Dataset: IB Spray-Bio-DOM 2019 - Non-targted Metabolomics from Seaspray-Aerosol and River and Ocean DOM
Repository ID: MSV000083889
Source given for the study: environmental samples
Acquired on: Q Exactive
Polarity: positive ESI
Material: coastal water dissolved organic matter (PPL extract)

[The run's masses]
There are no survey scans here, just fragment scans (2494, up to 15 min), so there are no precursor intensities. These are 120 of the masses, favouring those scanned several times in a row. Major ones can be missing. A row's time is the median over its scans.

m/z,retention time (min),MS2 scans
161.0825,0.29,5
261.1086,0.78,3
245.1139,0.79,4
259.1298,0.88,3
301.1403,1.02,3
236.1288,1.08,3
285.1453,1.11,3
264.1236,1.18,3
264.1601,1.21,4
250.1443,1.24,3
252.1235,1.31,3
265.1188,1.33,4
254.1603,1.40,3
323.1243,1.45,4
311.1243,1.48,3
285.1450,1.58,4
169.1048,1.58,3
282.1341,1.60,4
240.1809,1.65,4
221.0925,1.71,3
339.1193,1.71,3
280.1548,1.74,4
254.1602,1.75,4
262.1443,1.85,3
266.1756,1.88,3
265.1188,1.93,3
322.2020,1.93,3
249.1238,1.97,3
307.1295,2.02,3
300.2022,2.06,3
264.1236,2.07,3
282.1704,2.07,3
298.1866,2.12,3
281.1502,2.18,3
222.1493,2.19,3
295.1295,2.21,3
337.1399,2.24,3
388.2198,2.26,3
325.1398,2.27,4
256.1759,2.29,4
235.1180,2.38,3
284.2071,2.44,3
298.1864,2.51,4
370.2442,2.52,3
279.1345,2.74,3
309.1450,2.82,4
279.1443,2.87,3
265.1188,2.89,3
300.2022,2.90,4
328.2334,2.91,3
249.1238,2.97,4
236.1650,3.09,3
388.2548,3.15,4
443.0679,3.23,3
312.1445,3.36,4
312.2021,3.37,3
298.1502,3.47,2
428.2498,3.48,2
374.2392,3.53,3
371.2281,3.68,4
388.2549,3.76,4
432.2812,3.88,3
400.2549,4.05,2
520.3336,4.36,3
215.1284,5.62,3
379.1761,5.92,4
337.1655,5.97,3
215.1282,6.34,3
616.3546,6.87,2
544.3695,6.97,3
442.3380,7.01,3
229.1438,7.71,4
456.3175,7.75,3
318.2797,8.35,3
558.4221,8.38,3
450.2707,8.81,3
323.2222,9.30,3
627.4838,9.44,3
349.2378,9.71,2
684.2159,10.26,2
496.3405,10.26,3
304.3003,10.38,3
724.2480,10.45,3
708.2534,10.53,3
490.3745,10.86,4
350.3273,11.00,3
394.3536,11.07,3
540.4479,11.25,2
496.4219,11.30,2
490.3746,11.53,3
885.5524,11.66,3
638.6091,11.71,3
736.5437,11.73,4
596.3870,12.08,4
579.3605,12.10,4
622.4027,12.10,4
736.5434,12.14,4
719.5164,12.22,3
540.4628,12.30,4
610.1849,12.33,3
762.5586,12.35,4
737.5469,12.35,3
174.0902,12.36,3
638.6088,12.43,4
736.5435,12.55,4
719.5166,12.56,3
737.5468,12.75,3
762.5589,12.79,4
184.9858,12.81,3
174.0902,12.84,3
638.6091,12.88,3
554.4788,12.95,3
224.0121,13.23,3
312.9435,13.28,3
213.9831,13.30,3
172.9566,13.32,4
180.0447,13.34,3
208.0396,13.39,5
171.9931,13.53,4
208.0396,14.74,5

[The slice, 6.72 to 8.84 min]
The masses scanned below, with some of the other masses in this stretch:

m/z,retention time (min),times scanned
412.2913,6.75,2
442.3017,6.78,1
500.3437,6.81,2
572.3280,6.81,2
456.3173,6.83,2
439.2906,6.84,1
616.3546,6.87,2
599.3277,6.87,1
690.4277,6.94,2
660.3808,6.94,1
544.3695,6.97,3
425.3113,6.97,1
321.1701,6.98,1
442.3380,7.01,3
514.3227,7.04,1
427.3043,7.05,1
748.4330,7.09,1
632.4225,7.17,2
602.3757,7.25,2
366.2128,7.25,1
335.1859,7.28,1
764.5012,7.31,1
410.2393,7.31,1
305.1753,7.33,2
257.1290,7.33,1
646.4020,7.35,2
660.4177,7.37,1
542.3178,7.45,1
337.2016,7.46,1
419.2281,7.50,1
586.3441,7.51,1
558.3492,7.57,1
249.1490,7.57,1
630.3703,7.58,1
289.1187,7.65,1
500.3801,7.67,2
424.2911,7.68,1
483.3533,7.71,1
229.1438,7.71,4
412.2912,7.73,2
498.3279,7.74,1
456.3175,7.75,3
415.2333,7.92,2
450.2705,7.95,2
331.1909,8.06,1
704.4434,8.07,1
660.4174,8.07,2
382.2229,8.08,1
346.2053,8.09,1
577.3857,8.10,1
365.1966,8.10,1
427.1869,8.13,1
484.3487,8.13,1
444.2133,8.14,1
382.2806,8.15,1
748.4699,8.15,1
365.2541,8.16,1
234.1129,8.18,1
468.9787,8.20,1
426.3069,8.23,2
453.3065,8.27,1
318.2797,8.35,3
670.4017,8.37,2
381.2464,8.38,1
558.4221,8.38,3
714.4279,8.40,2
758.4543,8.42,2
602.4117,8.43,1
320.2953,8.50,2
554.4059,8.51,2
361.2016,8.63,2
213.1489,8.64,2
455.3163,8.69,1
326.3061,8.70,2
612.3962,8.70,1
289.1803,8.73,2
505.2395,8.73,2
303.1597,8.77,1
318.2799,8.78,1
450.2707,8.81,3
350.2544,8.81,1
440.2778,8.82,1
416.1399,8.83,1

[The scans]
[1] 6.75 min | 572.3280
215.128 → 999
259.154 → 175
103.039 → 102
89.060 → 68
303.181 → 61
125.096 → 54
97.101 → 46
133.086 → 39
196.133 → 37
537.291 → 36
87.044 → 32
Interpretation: Ion C25H50NO13+, likely [M+NH4]+ of C25H46O13; structure open. Confidence 0.97.
Fragment ions:
- 303.181 C15H27O6+
- 259.154 C13H23O5+
- 215.128 C11H19O4+
- 125.096 C8H13O+
- 103.039 C4H7O3+
- 97.101 C7H13+
- 89.060 C4H9O2+
Ranked candidates for C25H46O13 [M+NH4]+:
- O=C(O)CCCCCCCC(=O)OCCOCCOCCOCCOCCOCCOCCOCC(=O)O (in silico), p=0.09
- O=COCOCCOCCOCCOCCOCCOCCOCCOC(=O)CCCCCCCC(=O)O (in silico), p=0.03
- not listed, p=0.88

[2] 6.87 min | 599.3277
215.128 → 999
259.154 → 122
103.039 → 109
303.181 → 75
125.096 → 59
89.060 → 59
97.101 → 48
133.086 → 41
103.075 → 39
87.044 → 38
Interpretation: Ion formula C27H51O14+; adduct and structure open. Another ion of the same compound would help confirm this. Confidence 0.91.
Fragment ions:
- 303.181 C15H27O6+
- 259.154 C13H23O5+
- 215.128 C11H19O4+
- 125.096 C8H13O+
- 103.039 C4H7O3+
- 97.101 C7H13+
- 89.060 C4H9O2+

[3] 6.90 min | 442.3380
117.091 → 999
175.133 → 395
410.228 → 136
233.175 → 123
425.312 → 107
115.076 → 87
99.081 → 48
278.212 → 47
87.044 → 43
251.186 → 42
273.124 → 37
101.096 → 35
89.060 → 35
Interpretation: [M+NH4]+ of C21H44O8; best candidate, uncertain: PPG (7), CC(O)COC(C)COC(C)COC(C)COC(C)COC(C)COC(C)CO. Confidence 0.65.
Fragment ions:
- 425.312 C21H45O8+ (loss of NH3)
- 251.186 C12H27O5+
- 233.175 C12H25O4+
- 175.133 C9H19O3+
- 117.091 C6H13O2+
- 115.076 C6H11O2+
- 99.081 C6H11O+
- 87.044 C4H7O2+
Ranked candidates for C21H44O8 [M+NH4]+:
- PPG (7), CC(O)COC(C)COC(C)COC(C)COC(C)COC(C)COC(C)CO, p=0.65
- CC(O)COCC(C)OCC(C)OCC(C)OCC(C)OCC(C)OCC(C)O, p=0.04
- not listed, p=0.31

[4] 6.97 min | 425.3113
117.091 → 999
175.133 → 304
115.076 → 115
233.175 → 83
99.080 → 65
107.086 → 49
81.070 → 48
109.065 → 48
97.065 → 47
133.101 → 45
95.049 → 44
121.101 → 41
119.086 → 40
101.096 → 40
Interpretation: Elutes with scan 3, and together they fit one molecule, C21H44O8, as [M+NH4]+ there and [M+H]+ here. Likely PPG (7), CC(O)COC(C)COC(C)COC(C)COC(C)COC(C)COC(C)CO or a close isomer (C21H44O8, [M+H]+). Confidence 0.81. Likely class: Organooxygen compounds.
Fragment ions:
- 233.175 C12H25O4+
- 175.133 C9H19O3+
- 121.101 C9H13+
- 119.086 C9H11+
- 117.091 C6H13O2+
- 115.076 C6H11O2+
- 109.065 C7H9O+
- 107.086 C8H11+
- 101.096 C6H13O+
- 99.080 C6H11O+
- 97.065 C6H9O+
- 95.049 C6H7O+
- 81.070 C6H9+
Ranked candidates for C21H44O8 [M+H]+:
- PPG (7), CC(O)COC(C)COC(C)COC(C)COC(C)COC(C)COC(C)CO, p=0.30
- CC(O)COCC(C)OCC(C)OCC(C)OCC(C)OCC(C)OCC(C)O, p=0.05
- OCCCOCCCOCCCOCCCOCCCOCCCOCCCO, p=0.04
- not listed, p=0.61

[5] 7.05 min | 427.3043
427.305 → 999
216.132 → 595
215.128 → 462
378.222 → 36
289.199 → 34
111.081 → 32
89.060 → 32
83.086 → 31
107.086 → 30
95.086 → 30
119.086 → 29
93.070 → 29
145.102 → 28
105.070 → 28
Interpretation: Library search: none. Formula: undetermined. By mass alone: 111.081 C7H11O+, 107.086 C8H11+, 89.060 C4H9O2+, 83.086 C6H11+.

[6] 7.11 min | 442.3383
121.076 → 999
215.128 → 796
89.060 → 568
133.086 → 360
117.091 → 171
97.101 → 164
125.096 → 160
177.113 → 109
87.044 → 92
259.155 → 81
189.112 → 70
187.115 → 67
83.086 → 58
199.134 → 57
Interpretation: Comes out with scan 4, and together they fit one molecule, C21H44O8, as [M+H]+ there and [M+NH4]+ here. That would make the ion C21H48NO8+.
Fragment ions:
- 215.128 C11H19O4+
- 199.134 C11H19O3+
- 189.112 C9H17O4+
- 177.113 C8H17O4+
- 125.096 C8H13O+
- 117.091 C6H13O2+
- 97.101 C7H13+
- 89.060 C4H9O2+
- 87.044 C4H7O2+
- 83.086 C6H11+

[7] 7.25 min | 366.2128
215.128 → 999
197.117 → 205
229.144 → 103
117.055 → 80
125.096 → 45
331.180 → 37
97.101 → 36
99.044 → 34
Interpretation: Ion C16H32NO8+, likely [M+NH4]+ of C16H28O8; structure open. Confidence 0.94.
Fragment ions:
- 229.144 C12H21O4+
- 215.128 C11H19O4+
- 197.117 C11H17O3+
- 125.096 C8H13O+
- 117.055 C5H9O3+

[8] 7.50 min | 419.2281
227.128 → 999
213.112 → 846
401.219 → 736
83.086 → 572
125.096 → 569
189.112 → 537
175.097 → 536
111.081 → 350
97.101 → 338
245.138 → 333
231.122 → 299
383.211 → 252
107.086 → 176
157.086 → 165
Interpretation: Best ion formula, uncertain: C20H35O9+.
Fragment ions:
- 401.219 C20H33O8+ (loss of H2O)
- 245.138 C12H21O5+
- 231.122 C11H19O5+
- 227.128 C12H19O4+
- 213.112 C11H17O4+
- 189.112 C9H17O4+
- 175.097 C8H15O4+
- 157.086 C8H13O3+
- 125.096 C8H13O+
- 111.081 C7H11O+
- 107.086 C8H11+
- 97.101 C7H13+
- 83.086 C6H11+

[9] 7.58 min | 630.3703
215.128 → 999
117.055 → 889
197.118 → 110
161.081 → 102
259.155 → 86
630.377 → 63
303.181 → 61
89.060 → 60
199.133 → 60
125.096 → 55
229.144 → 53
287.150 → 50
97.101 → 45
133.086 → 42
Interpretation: Ion C28H56NO14+, likely [M+NH4]+ of C28H52O14; structure open. Confidence 0.98. Likely class: Carboxylic acids and derivatives.
Fragment ions:
- 630.377 precursor
- 303.181 C15H27O6+
- 287.150 C14H23O6+
- 259.155 C13H23O5+
- 229.144 C12H21O4+
- 215.128 C11H19O4+
- 199.133 C11H19O3+
- 197.118 C11H17O3+
- 161.081 C7H13O4+
- 125.096 C8H13O+
- 117.055 C5H9O3+
- 97.101 C7H13+
- 89.060 C4H9O2+
Ranked candidates for C28H52O14 [M+NH4]+:
- COC(=O)COCCOCCOCCOCCOCCOCCOCCOCCOC(=O)CCCCCCCC(=O)O (in silico), p=0.13
- not listed, p=0.87

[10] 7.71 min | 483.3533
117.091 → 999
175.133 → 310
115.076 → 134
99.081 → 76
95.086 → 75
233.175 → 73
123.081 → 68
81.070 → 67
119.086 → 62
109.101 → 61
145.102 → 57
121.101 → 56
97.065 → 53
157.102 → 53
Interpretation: Likely PPG (8), CC(O)COC(C)COC(C)COC(C)COC(C)COC(C)COC(C)COC(C)CO or a close isomer (C24H50O9, [M+H]+). Confidence 0.87.
Fragment ions:
- 233.175 C12H25O4+
- 175.133 C9H19O3+
- 157.102 C12H13+
- 145.102 C11H13+
- 123.081 C8H11O+
- 121.101 C9H13+
- 119.086 C9H11+
- 117.091 C6H13O2+
- 115.076 C6H11O2+
- 109.101 C8H13+
- 99.081 C6H11O+
- 97.065 C6H9O+
- 95.086 C7H11+
- 81.070 C6H9+
Ranked candidates for C24H50O9 [M+H]+:
- PPG (8), CC(O)COC(C)COC(C)COC(C)COC(C)COC(C)COC(C)COC(C)CO, p=0.32
- CC(O)COC(C)COC(C)COC(C)COCC(C)OCC(C)OCC(C)OCC(C)O, p=0.06
- not listed, p=0.62

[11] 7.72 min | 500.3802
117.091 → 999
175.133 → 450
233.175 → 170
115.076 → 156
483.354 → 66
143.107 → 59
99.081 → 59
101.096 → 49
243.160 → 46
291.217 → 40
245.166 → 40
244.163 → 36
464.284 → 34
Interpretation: Appears at about the same time as scan 10, and the two masses fit one molecule, C24H50O9, as [M+H]+ there and [M+NH4]+ here. Likely PPG (8), CC(O)COC(C)COC(C)COC(C)COC(C)COC(C)COC(C)COC(C)CO (C24H50O9, [M+NH4]+). Confidence 0.76.
Fragment ions:
- 483.354 C24H51O9+ (loss of NH3)
- 243.160 C13H23O4+
- 233.175 C12H25O4+
- 175.133 C9H19O3+
- 143.107 C8H15O2+
- 117.091 C6H13O2+
- 115.076 C6H11O2+
- 101.096 C6H13O+
- 99.081 C6H11O+
Ranked candidates for C24H50O9 [M+NH4]+:
- PPG (8), CC(O)COC(C)COC(C)COC(C)COC(C)COC(C)COC(C)COC(C)CO, p=0.76
- OCCCOCCCOCCCOCCCOCCCOCCCOCCCOCCCO, p=0.05
- CC(O)COC(C)COC(C)COC(C)COCC(C)OCC(C)OCC(C)OCC(C)O, p=0.04
- not listed, p=0.15

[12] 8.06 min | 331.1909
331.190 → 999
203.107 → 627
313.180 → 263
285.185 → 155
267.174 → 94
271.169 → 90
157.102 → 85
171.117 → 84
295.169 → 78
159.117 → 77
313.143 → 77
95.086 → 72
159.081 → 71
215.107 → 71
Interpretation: Ion formula C20H27O4+; adduct and structure open. Confidence 0.99.
Fragment ions:
- 331.190 precursor
- 313.180 C20H25O3+ (loss of H2O)
- 295.169 C20H23O2+ (loss of 2 H2O)
- 285.185 C19H25O2+ (loss of CH2O2)
- 267.174 C19H23O+ (loss of CH2O2 + H2O)
- 215.107 C14H15O2+
- 203.107 C13H15O2+
- 171.117 C13H15+
- 159.117 C12H15+
- 159.081 C11H11O+
- 157.102 C12H13+
- 95.086 C7H11+

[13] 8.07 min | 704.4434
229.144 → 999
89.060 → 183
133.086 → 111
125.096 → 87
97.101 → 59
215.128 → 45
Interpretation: Ion C32H66NO15+, likely [M+NH4]+ of C32H62O15; structure open. Confidence 0.99.
Fragment ions:
- 229.144 C12H21O4+
- 215.128 C11H19O4+
- 125.096 C8H13O+
- 97.101 C7H13+
- 89.060 C4H9O2+
Ranked candidates for C32H62O15 [M+NH4]+:
- COC(=O)CCCCCCCC(=O)OCCOCCOCCOCCOCCOCCOCCOCCOCCOCCOCCO (in silico), p=0.16
- not listed, p=0.84

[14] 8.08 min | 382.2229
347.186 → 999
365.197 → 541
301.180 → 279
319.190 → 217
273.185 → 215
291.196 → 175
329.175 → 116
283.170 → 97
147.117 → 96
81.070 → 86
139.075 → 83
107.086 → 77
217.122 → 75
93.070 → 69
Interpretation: Ion C20H32NO6+, likely [M+NH4]+ of C20H28O6; structure open. Confidence 0.97.
Fragment ions:
- 365.197 C20H29O6+ (loss of NH3)
- 347.186 C20H27O5+ (loss of H2O + NH3)
- 329.175 C20H25O4+ (loss of 2 H2O + NH3)
- 319.190 C19H27O4+ (loss of CH5NO2)
- 301.180 C19H25O3+
- 291.196 C18H27O3+ (loss of C2H5NO3)
- 283.170 C19H23O2+
- 273.185 C18H25O2+
- 217.122 C14H17O2+
- 147.117 C11H15+
- 139.075 C8H11O2+
- 107.086 C8H11+
- 93.070 C7H9+
- 81.070 C6H9+

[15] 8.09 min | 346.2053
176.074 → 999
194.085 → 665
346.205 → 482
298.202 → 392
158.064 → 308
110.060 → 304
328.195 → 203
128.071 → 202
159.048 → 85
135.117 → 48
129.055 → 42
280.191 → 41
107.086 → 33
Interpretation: Best ion formula, uncertain: C17H32NO4S+. Confidence 0.87.
Fragment ions:
- 346.205 precursor
- 328.195 C17H30NO3S+ (loss of H2O)
- 298.202 C16H28NO4+ (loss of CH4S)
- 280.191 C16H26NO3+
- 194.085 C7H16NO3S+
- 176.074 C7H14NO2S+
- 159.048 C7H11O2S+
- 158.064 C7H12NOS+
- 135.117 C10H15+
- 129.055 C6H9O3+
- 128.071 C6H10NO2+
- 110.060 C6H8NO+

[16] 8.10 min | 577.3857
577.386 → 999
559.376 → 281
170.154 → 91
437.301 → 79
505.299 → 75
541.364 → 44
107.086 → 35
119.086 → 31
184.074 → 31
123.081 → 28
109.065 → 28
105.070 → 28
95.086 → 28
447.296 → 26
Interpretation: Best ion formula, uncertain: C32H53N2O7+. Confidence 0.88.
Fragment ions:
- 577.386 precursor
- 559.376 C32H51N2O6+ (loss of H2O)
- 541.364 C32H49N2O5+ (loss of 2 H2O)
- 437.301 C24H41N2O5+
- 170.154 C10H20NO+
- 123.081 C8H11O+
- 119.086 C9H11+
- 109.065 C7H9O+
- 107.086 C8H11+
- 105.070 C8H9+
- 95.086 C7H11+

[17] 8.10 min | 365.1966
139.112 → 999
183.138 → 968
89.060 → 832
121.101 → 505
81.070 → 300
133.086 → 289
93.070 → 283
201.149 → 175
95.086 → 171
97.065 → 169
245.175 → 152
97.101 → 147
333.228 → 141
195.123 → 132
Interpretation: Elutes with scan 14, and the two masses fit one molecule, C20H28O6, as [M+NH4]+ there and [M+H]+ here. So this ion is probably C20H29O6+.
Fragment ions:
- 245.175 C13H25O4+
- 201.149 C11H21O3+
- 195.123 C8H19O5+
- 183.138 C11H19O2+
- 139.112 C9H15O+
- 121.101 C9H13+
- 97.101 C7H13+
- 97.065 C6H9O+
- 95.086 C7H11+
- 93.070 C7H9+
- 89.060 C4H9O2+
- 81.070 C6H9+

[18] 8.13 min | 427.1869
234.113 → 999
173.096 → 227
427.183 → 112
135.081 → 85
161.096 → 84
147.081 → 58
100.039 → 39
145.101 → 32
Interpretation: Ion formula C23H27N2O6+; adduct and structure open. Confidence 0.92.
Fragment ions:
- 427.183 precursor
- 234.113 C13H16NO3+
- 173.096 C12H13O+
- 161.096 C11H13O+
- 147.081 C10H11O+
- 135.081 C9H11O+

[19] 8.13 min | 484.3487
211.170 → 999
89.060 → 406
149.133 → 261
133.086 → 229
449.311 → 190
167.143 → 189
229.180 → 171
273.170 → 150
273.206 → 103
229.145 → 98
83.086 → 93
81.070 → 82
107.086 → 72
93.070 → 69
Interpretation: Ion C23H50NO9+, likely [M+NH4]+ of C23H46O9; structure open. Confidence 1.00.
Fragment ions:
- 449.311 C23H45O8+ (loss of H2O + NH3)
- 229.180 C13H25O3+
- 229.145 C12H21O4+
- 211.170 C13H23O2+
- 167.143 C11H19O+
- 149.133 C11H17+
- 107.086 C8H11+
- 93.070 C7H9+
- 89.060 C4H9O2+
- 83.086 C6H11+
- 81.070 C6H9+

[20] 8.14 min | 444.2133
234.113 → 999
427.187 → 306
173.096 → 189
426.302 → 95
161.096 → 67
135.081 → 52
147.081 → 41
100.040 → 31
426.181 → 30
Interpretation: Ion formula C23H30N3O6+; adduct and structure open. Confidence 1.00.
Fragment ions:
- 427.187 C23H27N2O6+ (loss of NH3)
- 234.113 C13H16NO3+
- 173.096 C12H13O+
- 161.096 C11H13O+
- 147.081 C10H11O+
- 135.081 C9H11O+

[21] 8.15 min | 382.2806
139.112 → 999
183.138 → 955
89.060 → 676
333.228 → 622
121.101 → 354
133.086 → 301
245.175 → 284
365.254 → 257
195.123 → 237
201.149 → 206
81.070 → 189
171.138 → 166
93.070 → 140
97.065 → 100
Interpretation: Ion C18H40NO7+, likely [M+NH4]+ of C18H36O7; structure open. Confidence 1.00. Likely class: Fatty Acyls.
Fragment ions:
- 365.254 C18H37O7+ (loss of NH3)
- 333.228 C17H33O6+
- 201.149 C11H21O3+
- 195.123 C8H19O5+
- 183.138 C11H19O2+
- 171.138 C10H19O2+
- 139.112 C9H15O+
- 121.101 C9H13+
- 97.065 C6H9O+
- 93.070 C7H9+
- 89.060 C4H9O2+
- 81.070 C6H9+

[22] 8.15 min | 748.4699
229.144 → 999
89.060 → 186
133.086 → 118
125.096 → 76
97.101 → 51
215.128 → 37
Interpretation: Ion C34H70NO16+, likely [M+NH4]+ of C34H66O16; structure open. Confidence 0.97.
Fragment ions:
- 229.144 C12H21O4+
- 125.096 C8H13O+
- 97.101 C7H13+
- 89.060 C4H9O2+
Ranked candidates for C34H66O16 [M+NH4]+:
- COC(=O)CCCCCCCC(=O)OCCOCCOCCOCCOCCOCCOCCOCCOCCOCCOCCOCCO (in silico), p=0.09
- O=C(O)CCCCCCCCC(=O)OCCOCCOCCOCCOCCOCCOCCOCCOCCOCCOCCOCCO (in silico), p=0.03
- not listed, p=0.88

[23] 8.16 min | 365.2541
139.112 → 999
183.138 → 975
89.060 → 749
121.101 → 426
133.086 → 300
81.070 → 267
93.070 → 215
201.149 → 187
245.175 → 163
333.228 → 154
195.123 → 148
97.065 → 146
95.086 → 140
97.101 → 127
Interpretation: Appears at about the same time as scan 21, and together they fit one molecule, C18H36O7, as [M+NH4]+ there and [M+H]+ here. So this ion is probably C18H37O7+.
Fragment ions:
- 333.228 C17H33O6+ (loss of CH4O)
- 245.175 C13H25O4+
- 201.149 C11H21O3+
- 195.123 C8H19O5+
- 183.138 C11H19O2+
- 139.112 C9H15O+
- 121.101 C9H13+
- 97.101 C7H13+
- 97.065 C6H9O+
- 95.086 C7H11+
- 93.070 C7H9+
- 89.060 C4H9O2+
- 81.070 C6H9+

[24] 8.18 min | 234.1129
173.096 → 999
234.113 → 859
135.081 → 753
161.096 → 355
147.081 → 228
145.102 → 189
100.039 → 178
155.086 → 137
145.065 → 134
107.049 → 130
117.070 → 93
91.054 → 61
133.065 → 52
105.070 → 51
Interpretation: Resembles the [M+H]+ spectrum of Metaxalone (Cc1cc(C)cc(OCC2CNC(=O)O2)c1, m/z 222.1125); the precursor differs by +C. Formula C13H15NO3, [M+H]+. The link is tentative.
Fragment ions:
- 234.113 precursor
- 173.096 C12H13O+ (loss of CH3NO2)
- 161.096 C11H13O+ (loss of C2H3NO2)
- 155.086 C12H11+ (loss of CH5NO3)
- 147.081 C10H11O+ (loss of C3H5NO2)
- 145.102 C11H13+ (loss of C2H3NO3)
- 145.065 C10H9O+ (loss of C3H7NO2)
- 135.081 C9H11O+ (loss of C4H5NO2)
- 117.070 C9H9+
- 107.049 C7H7O+
- 105.070 C8H9+
- 100.039 C4H6NO2+
- 91.054 C7H7+

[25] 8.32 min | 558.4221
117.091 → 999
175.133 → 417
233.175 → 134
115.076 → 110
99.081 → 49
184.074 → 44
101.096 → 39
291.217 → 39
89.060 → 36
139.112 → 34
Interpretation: [M+NH4]+ of C27H56O10; best candidate, uncertain: PPG (9), CC(O)COC(C)COC(C)COC(C)COC(C)COC(C)COC(C)COC(C)COC(C)CO. Confidence 0.67.
Fragment ions:
- 233.175 C12H25O4+
- 175.133 C9H19O3+
- 117.091 C6H13O2+
- 115.076 C6H11O2+
- 99.081 C6H11O+
Ranked candidates for C27H56O10 [M+NH4]+:
- PPG (9), CC(O)COC(C)COC(C)COC(C)COC(C)COC(C)COC(C)COC(C)COC(C)CO, p=0.67
- not listed, p=0.33

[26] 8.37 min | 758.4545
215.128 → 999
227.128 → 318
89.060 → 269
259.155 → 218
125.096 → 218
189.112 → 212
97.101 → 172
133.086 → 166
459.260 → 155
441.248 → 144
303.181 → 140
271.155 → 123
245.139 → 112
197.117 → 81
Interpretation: Ion C35H68NO16+, likely [M+NH4]+ of C35H64O16; structure open. Confidence 0.91.
Fragment ions:
- 303.181 C15H27O6+
- 271.155 C14H23O5+
- 259.155 C13H23O5+
- 245.139 C12H21O5+
- 227.128 C12H19O4+
- 215.128 C11H19O4+
- 197.117 C11H17O3+
- 189.112 C9H17O4+
- 125.096 C8H13O+
- 97.101 C7H13+
- 89.060 C4H9O2+

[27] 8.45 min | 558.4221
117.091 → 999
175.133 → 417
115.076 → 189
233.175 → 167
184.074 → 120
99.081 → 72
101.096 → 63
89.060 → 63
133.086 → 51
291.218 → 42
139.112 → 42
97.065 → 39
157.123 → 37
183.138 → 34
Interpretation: [M+NH4]+ of C27H56O10; best candidate, uncertain: PPG (9), CC(O)COC(C)COC(C)COC(C)COC(C)COC(C)COC(C)COC(C)COC(C)CO. Confidence 0.65.
Fragment ions:
- 291.218 C15H31O5+
- 233.175 C12H25O4+
- 175.133 C9H19O3+
- 139.112 C9H15O+
- 117.091 C6H13O2+
- 115.076 C6H11O2+
- 101.096 C6H13O+
- 99.081 C6H11O+
- 89.060 C4H9O2+
Ranked candidates for C27H56O10 [M+NH4]+:
- PPG (9), CC(O)COC(C)COC(C)COC(C)COC(C)COC(C)COC(C)COC(C)COC(C)CO, p=0.65
- not listed, p=0.35

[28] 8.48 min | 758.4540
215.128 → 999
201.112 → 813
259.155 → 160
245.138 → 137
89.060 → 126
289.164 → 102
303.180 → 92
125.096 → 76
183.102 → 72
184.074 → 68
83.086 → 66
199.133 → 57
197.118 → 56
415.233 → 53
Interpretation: Ion C35H68NO16+, likely [M+NH4]+ of C35H64O16; structure open. Confidence 0.87. Likely class: Carboxylic acids and derivatives.
Fragment ions:
- 415.233 C21H35O8+
- 303.180 C15H27O6+
- 289.164 C14H25O6+
- 259.155 C13H23O5+
- 245.138 C12H21O5+
- 215.128 C11H19O4+
- 201.112 C10H17O4+
- 199.133 C11H19O3+
- 197.118 C11H17O3+
- 183.102 C10H15O3+
- 125.096 C8H13O+
- 89.060 C4H9O2+
- 83.086 C6H11+
Ranked candidates for C35H64O16 [M+NH4]+:
- O=C(O)CCCCCCCC(=O)OCCOCCOCCOCCOCCOCCOCCOCCOCCOC(=O)CCCCCCC(=O)O (in silico), p=0.15
- not listed, p=0.85

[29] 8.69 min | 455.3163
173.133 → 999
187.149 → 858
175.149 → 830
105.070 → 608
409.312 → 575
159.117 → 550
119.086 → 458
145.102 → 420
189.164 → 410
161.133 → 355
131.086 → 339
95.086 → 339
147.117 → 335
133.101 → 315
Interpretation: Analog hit: Platanic acid | CC(=O)C1CCC2(C(=O)O)CCC3(C)C(CCC4C5(C)CCC(O)C(C)(C)C5CCC43C)C12 | [M+H]+ | delta -4.0313 | -H4. Ion C29H43O4+, neutral C29H42O4. Suggests four fewer hydrogens (two more double bonds or rings). Treat the relationship as a lead only.
Fragment ions:
- 409.312 C28H41O2+ (loss of CH2O2)
- 189.164 C14H21+
- 187.149 C14H19+
- 175.149 C13H19+
- 173.133 C13H17+
- 161.133 C12H17+
- 159.117 C12H15+
- 147.117 C11H15+
- 145.102 C11H13+
- 131.086 C10H11+
- 119.086 C9H11+
- 105.070 C8H9+
- 95.086 C7H11+

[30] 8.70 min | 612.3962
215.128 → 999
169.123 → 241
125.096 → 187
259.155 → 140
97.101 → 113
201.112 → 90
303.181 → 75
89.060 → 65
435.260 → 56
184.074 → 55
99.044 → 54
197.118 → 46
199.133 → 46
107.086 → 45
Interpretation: Ion C29H58NO12+, likely [M+NH4]+ of C29H54O12; structure open. Confidence 0.96.
Fragment ions:
- 435.260 C21H39O9+
- 303.181 C15H27O6+
- 259.155 C13H23O5+
- 215.128 C11H19O4+
- 201.112 C10H17O4+
- 199.133 C11H19O3+
- 197.118 C11H17O3+
- 169.123 C10H17O2+
- 125.096 C8H13O+
- 107.086 C8H11+
- 99.044 C5H7O2+
- 97.101 C7H13+
- 89.060 C4H9O2+

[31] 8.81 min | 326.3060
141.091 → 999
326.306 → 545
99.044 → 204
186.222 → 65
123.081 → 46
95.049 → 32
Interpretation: Ion formula C20H40NO2+; adduct and structure open. Confidence 1.00.
Fragment ions:
- 326.306 precursor
- 186.222 C12H28N+
- 141.091 C8H13O2+
- 123.081 C8H11O+
- 99.044 C5H7O2+

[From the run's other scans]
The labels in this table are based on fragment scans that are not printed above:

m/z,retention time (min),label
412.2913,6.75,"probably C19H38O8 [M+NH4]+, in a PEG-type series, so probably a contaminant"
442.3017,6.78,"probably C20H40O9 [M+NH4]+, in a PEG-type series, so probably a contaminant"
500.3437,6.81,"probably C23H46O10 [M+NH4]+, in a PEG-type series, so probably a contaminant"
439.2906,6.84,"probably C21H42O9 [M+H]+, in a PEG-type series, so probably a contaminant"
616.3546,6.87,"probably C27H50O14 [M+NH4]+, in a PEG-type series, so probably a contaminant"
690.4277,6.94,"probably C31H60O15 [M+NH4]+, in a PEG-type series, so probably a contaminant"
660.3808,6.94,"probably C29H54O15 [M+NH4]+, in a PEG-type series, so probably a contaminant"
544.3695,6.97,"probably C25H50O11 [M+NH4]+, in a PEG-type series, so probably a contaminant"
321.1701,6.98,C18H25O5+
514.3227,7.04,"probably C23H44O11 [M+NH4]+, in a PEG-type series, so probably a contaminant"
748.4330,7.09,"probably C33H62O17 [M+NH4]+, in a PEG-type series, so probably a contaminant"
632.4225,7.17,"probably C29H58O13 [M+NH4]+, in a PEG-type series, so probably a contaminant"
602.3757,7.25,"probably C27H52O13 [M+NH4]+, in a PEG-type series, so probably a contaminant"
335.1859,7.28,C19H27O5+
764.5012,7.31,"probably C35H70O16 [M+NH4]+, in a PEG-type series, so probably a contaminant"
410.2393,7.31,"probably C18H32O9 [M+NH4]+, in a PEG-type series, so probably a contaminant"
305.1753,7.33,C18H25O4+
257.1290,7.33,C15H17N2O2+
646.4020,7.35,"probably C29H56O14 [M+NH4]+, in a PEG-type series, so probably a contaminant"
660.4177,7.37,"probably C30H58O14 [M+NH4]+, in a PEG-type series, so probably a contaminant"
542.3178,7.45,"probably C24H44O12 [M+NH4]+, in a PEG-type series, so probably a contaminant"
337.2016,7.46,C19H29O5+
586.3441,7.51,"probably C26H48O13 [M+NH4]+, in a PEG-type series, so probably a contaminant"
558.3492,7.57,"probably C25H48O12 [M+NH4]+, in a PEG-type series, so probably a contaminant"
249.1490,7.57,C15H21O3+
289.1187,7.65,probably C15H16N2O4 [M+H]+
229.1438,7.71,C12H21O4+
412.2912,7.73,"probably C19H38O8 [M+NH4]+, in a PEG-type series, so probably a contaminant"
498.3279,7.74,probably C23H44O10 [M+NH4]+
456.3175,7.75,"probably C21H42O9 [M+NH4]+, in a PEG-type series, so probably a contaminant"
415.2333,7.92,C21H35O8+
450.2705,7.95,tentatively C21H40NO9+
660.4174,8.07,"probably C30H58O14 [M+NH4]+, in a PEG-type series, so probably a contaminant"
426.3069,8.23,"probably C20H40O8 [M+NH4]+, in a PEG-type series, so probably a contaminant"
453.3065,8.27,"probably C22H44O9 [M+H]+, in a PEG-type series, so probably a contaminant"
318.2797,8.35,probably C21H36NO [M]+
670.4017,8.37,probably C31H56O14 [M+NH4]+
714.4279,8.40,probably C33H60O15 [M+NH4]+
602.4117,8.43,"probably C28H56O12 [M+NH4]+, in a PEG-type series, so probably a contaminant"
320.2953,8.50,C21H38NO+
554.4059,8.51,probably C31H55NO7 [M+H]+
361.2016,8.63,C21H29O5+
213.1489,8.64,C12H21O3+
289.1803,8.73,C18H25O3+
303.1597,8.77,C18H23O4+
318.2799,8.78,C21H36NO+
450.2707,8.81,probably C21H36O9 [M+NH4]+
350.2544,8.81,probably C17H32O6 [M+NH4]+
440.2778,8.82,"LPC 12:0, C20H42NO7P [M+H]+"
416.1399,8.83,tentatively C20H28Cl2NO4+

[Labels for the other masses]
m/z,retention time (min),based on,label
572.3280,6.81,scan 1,"probably C25H46O13 [M+NH4]+, in a PEG-type series, so probably a contaminant"
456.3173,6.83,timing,"probably [M+NH4]+ of the molecule that gives 439.2906 (C21H42O9), in a PEG-type series, so probably a contaminant"
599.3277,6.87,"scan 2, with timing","probably [M+H]+ of the molecule that gives 616.3546 (C27H50O14), in a PEG-type series, so probably a contaminant"
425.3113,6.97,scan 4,"likely PPG (7) or an isomer, C21H44O8 [M+H]+, usually a lab contaminant"
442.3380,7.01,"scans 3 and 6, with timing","probably [M+NH4]+ of the molecule that gives 425.3113 (likely PPG (7) or an isomer), usually a lab contaminant"
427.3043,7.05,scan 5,unassigned
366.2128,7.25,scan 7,"probably C16H28O8 [M+NH4]+, in a PEG-type series, so probably a contaminant"
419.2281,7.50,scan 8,tentatively C20H35O9+
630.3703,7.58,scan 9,"probably C28H52O14 [M+NH4]+, in a PEG-type series, so probably a contaminant"
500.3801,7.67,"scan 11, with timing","probably [M+NH4]+ of the molecule that gives 483.3533 (likely PPG (8) or an isomer), usually a lab contaminant"
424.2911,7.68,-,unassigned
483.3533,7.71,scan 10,"likely PPG (8) or an isomer, C24H50O9 [M+H]+, usually a lab contaminant"
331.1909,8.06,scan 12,C20H27O4+
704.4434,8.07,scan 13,"probably C32H62O15 [M+NH4]+, in a PEG-type series, so probably a contaminant"
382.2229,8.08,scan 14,probably C20H28O6 [M+NH4]+
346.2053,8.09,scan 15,tentatively C17H32NO4S+
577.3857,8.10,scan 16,tentatively C32H53N2O7+
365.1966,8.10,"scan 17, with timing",probably [M+H]+ of the molecule that gives 382.2229 (C20H28O6)
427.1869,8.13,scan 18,C23H27N2O6+
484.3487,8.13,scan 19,probably C23H46O9 [M+NH4]+
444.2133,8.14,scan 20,C23H30N3O6+
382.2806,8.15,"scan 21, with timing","probably [M+NH4]+ of the molecule that gives 365.2541 (C18H36O7), in a PEG-type series, so probably a contaminant"
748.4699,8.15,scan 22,"probably C34H66O16 [M+NH4]+, in a PEG-type series, so probably a contaminant"
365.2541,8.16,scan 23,"probably C18H36O7 [M+H]+, in a PEG-type series, so probably a contaminant"
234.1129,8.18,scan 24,probably C13H15NO3 [M+H]+
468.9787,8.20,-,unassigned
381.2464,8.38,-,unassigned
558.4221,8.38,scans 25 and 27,"tentatively PPG (9), C27H56O10 [M+NH4]+, usually a lab contaminant"
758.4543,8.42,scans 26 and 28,probably C35H64O16 [M+NH4]+
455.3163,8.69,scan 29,probably C29H42O4 [M+H]+
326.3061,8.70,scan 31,C20H40NO2+
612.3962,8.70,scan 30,probably C29H54O12 [M+NH4]+
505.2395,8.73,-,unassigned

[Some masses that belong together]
- At 6.84 min, 2 masses probably come from one molecule, C21H42O9, in a PEG-type series, so probably a contaminant: 439.2906 [M+H]+ and 456.3173 [M+NH4]+.
- At 6.87 min, 2 masses probably come from one molecule, C27H50O14, in a PEG-type series, so probably a contaminant: 616.3546 [M+NH4]+ and 599.3277 [M+H]+.
- At 6.97 min, 2 masses probably come from one molecule, likely PPG (7) or an isomer (C21H44O8), usually a lab contaminant: 425.3113 [M+H]+ and 442.3380 [M+NH4]+.
- At 7.71 min, 2 masses probably come from one molecule, likely PPG (8) or an isomer (C24H50O9), usually a lab contaminant: 483.3533 [M+H]+ and 500.3801 [M+NH4]+.
- At 8.08 min, 2 masses probably come from one molecule, C20H28O6: 382.2229 [M+NH4]+ and 365.1966 [M+H]+.
- At 8.16 min, 2 masses probably come from one molecule, C18H36O7, in a PEG-type series, so probably a contaminant: 365.2541 [M+H]+ and 382.2806 [M+NH4]+.